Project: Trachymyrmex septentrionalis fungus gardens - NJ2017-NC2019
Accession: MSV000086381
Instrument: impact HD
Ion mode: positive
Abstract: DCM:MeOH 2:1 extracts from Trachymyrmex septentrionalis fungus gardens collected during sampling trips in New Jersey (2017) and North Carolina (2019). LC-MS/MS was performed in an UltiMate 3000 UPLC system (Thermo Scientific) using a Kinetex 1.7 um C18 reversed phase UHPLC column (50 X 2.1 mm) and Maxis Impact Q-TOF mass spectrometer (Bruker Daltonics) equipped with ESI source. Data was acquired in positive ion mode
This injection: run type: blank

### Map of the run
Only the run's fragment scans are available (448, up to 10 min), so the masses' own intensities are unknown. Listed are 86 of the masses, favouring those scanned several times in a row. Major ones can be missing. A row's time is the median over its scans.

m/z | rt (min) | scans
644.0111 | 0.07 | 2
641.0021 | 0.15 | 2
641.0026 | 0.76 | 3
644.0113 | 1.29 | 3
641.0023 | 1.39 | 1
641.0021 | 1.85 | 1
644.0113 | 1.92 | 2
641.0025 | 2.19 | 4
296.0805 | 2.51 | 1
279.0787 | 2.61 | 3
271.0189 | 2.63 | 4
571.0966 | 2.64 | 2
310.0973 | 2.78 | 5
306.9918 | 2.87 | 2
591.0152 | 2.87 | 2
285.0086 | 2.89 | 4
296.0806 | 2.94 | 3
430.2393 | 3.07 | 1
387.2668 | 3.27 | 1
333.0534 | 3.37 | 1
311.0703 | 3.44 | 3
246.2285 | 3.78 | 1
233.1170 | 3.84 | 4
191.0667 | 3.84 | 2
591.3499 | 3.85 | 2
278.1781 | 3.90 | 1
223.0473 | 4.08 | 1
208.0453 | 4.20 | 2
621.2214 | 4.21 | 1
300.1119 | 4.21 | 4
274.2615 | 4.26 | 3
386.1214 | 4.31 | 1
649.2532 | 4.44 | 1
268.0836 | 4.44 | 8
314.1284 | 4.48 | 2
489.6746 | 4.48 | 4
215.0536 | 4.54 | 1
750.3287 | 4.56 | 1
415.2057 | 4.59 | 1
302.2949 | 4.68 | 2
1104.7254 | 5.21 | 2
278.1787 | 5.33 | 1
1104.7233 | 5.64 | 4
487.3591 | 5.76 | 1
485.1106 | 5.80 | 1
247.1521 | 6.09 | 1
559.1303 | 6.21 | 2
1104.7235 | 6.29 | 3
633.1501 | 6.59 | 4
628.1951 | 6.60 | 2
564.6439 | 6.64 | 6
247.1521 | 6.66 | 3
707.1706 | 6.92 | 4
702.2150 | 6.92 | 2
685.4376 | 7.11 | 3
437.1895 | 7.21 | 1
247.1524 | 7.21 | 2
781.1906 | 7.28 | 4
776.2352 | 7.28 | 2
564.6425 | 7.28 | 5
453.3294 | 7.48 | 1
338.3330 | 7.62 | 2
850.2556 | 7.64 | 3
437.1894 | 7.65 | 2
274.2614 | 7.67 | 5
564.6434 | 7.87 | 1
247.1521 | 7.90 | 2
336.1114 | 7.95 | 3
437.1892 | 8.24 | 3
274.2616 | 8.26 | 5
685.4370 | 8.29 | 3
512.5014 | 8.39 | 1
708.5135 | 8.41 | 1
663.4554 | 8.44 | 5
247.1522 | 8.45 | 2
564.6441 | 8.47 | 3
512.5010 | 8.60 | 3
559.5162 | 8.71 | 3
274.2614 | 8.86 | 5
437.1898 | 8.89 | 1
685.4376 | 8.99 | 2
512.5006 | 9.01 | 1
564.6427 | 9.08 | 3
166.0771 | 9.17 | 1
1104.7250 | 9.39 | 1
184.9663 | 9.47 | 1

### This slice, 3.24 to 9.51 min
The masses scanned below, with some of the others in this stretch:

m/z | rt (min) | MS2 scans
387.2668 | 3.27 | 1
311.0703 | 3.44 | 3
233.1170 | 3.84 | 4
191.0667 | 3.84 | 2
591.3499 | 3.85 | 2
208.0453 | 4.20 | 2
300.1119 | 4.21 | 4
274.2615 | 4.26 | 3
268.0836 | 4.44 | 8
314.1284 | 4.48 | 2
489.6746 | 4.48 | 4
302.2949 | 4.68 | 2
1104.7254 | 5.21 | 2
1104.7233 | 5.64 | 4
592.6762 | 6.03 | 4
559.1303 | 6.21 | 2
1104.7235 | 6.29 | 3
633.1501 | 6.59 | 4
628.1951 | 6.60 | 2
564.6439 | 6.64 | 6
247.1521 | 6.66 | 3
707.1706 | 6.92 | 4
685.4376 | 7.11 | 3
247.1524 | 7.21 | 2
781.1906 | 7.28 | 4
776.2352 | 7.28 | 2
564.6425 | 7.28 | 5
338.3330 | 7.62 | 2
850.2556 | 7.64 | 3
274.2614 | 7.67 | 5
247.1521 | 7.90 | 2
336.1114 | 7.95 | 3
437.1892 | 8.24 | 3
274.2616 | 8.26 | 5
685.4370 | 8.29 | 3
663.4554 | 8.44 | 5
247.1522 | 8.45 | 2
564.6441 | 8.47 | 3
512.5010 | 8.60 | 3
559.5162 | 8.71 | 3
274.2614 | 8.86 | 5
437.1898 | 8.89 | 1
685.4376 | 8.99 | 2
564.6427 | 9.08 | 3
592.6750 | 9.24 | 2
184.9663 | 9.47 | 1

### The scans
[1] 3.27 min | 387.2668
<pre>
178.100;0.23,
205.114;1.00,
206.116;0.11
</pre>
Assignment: Tentative formulas, best first: C21H40O4P+, score 0.28.

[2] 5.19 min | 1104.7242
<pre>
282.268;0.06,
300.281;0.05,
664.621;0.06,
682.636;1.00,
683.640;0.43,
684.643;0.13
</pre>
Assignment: [M+H]+ of C54H106NO19P; a weak lead is MIPC-D (C24), CCCCCCCCCCCCCCCCCCCCCC(O)C(O)C(=O)NC(COP(=O)(O)OC1C(O)C(O)C(O)C(O)C1OC1OC(CO)C(O)C(O)C1O)C(O)C(O)CCCCCCCCCCCCCC or something close to it. Estimated probability 0.52.
Chance of each structure for C54H106NO19P [M+H]+: MIPC-D (C24), CCCCCCCCCCCCCCCCCCCCCC(O)C(O)C(=O)NC(COP(=O)(O)OC1C(O)C(O)C(O)C(O)C1OC1OC(CO)C(O)C(O)C1O)C(O)C(O)CCCCCCCCCCCCCC (16%) | none of these (84%)

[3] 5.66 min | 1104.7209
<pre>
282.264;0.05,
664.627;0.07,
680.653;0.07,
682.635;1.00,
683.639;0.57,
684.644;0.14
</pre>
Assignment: [M+H]+ of C54H106NO19P; a weak lead is MIPC-D (C24), CCCCCCCCCCCCCCCCCCCCCC(O)C(O)C(=O)NC(COP(=O)(O)OC1C(O)C(O)C(O)C(O)C1OC1OC(CO)C(O)C(O)C1O)C(O)C(O)CCCCCCCCCCCCCC or something close to it. Estimated probability 0.52.
Chance of each structure for C54H106NO19P [M+H]+: MIPC-D (C24), CCCCCCCCCCCCCCCCCCCCCC(O)C(O)C(=O)NC(COP(=O)(O)OC1C(O)C(O)C(O)C(O)C1OC1OC(CO)C(O)C(O)C1O)C(O)C(O)CCCCCCCCCCCCCC (16%) | none of these (84%)

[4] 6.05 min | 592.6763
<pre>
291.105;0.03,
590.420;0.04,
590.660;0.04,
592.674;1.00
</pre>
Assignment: Tentative composition C41H86N+.

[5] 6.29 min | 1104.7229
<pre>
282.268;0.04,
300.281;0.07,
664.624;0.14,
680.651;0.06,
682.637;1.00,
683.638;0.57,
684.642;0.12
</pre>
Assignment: [M+H]+ of C54H106NO19P; a weak lead is MIPC-D (C24), CCCCCCCCCCCCCCCCCCCCCC(O)C(O)C(=O)NC(COP(=O)(O)OC1C(O)C(O)C(O)C(O)C1OC1OC(CO)C(O)C(O)C1O)C(O)C(O)CCCCCCCCCCCCCC or something close to it. Estimated probability 0.52.
Chance of each structure for C54H106NO19P [M+H]+: MIPC-D (C24), CCCCCCCCCCCCCCCCCCCCCC(O)C(O)C(=O)NC(COP(=O)(O)OC1C(O)C(O)C(O)C(O)C1OC1OC(CO)C(O)C(O)C1O)C(O)C(O)CCCCCCCCCCCCCC (16%) | none of these (84%)

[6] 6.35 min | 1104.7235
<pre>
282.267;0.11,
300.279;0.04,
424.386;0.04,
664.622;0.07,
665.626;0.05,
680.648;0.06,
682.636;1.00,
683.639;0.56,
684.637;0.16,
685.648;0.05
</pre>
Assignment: [M+H]+ of C54H106NO19P; a weak lead is MIPC-D (C24), CCCCCCCCCCCCCCCCCCCCCC(O)C(O)C(=O)NC(COP(=O)(O)OC1C(O)C(O)C(O)C(O)C1OC1OC(CO)C(O)C(O)C1O)C(O)C(O)CCCCCCCCCCCCCC or something close to it. Estimated probability 0.52.
Chance of each structure for C54H106NO19P [M+H]+: MIPC-D (C24), CCCCCCCCCCCCCCCCCCCCCC(O)C(O)C(=O)NC(COP(=O)(O)OC1C(O)C(O)C(O)C(O)C1OC1OC(CO)C(O)C(O)C1O)C(O)C(O)CCCCCCCCCCCCCC (16%) | none of these (84%)

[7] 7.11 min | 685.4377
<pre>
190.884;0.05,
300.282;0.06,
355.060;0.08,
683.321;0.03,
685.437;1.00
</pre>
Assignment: Tentative composition C42H63NaO4P+. Another ion of the same compound would help confirm this.

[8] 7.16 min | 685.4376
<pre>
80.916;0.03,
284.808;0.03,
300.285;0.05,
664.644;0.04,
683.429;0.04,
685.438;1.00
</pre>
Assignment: Composition C42H63NaO4P+; not identified further. Another ion of the same compound would help confirm this.

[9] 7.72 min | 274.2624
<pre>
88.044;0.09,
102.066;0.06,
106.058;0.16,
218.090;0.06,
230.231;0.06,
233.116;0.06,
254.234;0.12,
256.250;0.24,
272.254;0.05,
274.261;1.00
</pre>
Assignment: Mass differences fit H2O to 256.250.

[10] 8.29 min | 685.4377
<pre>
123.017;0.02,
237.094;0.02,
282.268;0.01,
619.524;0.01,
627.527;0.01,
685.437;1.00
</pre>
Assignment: Composition C42H63NaO4P+; not identified further. Another ion of the same compound would help confirm this.

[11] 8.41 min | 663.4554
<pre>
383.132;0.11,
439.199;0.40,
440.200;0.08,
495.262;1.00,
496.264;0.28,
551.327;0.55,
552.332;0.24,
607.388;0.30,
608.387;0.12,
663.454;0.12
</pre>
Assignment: Composition C42H64O4P+; not identified further. This scan alone may not settle the call.

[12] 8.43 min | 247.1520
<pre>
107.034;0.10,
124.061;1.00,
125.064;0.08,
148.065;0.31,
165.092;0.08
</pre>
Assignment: No annotation.

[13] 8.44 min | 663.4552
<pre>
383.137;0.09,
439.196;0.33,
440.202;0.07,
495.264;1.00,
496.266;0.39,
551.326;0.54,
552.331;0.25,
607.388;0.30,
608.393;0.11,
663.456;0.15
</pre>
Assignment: Likely Tris(2,4-di-tert-butylphenyl)phosphate, CC(C)(C)c1ccc(OP(=O)(Oc2ccc(C(C)(C)C)cc2C(C)(C)C)Oc2ccc(C(C)(C)C)cc2C(C)(C)C)c(C(C)(C)C)c1 (C42H63O4P, [M+H]+).

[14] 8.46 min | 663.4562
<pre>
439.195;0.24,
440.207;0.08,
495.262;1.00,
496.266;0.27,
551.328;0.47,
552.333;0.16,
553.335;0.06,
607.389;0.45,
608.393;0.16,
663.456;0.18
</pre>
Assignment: Composition C42H64O4P+; not identified further. This scan alone may not settle the call.

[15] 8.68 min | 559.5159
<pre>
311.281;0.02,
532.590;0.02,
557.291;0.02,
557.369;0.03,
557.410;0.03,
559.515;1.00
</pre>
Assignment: Reads as inorganic or metal-containing ion. This scan alone may not settle the call. Estimated probability 0.78.

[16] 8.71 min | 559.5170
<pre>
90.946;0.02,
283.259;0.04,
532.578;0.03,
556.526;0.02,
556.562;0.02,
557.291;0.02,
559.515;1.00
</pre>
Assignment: Reads as inorganic or metal-containing ion. Estimated probability 0.65.

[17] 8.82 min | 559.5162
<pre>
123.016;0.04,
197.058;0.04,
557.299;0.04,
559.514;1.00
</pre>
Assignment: Reads as inorganic or metal-containing ion. This scan alone may not settle the call. Estimated probability 0.61.

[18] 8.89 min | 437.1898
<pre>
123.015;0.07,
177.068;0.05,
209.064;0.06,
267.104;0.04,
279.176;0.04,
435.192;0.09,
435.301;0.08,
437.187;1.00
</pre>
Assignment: Tentative composition C25H29N2O3S+. This scan alone may not settle the call.

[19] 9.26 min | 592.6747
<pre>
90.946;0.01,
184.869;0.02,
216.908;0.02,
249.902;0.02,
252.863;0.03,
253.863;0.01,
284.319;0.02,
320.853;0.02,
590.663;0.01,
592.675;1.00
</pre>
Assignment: Reads as inorganic or metal-containing ion. Estimated probability 0.65.

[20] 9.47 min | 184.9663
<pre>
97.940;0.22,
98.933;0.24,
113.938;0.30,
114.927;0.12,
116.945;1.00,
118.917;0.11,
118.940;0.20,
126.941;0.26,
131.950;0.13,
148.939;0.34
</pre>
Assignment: Reads as inorganic or metal-containing ion. Estimated probability 0.80.

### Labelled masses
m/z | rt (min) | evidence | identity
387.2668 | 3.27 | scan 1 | unknown
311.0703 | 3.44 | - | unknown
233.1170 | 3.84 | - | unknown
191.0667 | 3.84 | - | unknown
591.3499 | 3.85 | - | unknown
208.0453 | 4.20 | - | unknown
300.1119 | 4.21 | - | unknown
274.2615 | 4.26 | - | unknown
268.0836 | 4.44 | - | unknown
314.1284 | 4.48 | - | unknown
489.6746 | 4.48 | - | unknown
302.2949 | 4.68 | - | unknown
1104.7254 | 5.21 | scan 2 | tentatively MIPC-D (C24) or an isomer, C54H106NO19P [M+H]+
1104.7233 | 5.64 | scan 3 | tentatively MIPC-D (C24) or an isomer, C54H106NO19P [M+H]+
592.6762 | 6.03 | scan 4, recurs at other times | tentatively C41H86N+ (perhaps background, or a peak's tail)
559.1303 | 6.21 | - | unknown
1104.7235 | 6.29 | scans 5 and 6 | tentatively MIPC-D (C24) or an isomer, C54H106NO19P [M+H]+
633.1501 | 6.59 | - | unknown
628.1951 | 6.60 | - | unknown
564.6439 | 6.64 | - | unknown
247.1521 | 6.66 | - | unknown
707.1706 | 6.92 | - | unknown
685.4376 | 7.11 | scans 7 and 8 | tentatively C42H63NaO4P+
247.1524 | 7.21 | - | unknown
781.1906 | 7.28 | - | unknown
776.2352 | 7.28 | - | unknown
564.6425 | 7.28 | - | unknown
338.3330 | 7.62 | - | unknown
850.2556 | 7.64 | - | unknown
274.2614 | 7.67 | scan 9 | unknown
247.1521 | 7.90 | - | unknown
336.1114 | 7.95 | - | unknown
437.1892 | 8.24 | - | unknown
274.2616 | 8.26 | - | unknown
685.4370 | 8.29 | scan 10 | probably C42H63NaO4P+
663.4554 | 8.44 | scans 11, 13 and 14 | likely Tris(2,4-di-tert-butylphenyl)phosphate, C42H63O4P [M+H]+, usually a lab contaminant
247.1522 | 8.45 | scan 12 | unknown
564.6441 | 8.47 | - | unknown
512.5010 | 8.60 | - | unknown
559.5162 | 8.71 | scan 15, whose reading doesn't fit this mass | unknown
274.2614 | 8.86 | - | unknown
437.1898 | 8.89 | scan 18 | tentatively C25H29N2O3S+
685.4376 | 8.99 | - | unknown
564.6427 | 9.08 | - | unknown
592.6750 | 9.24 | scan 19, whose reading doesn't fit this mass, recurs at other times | unknown (perhaps background, or a peak's tail)
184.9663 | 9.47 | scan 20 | probably an inorganic or metal-containing ion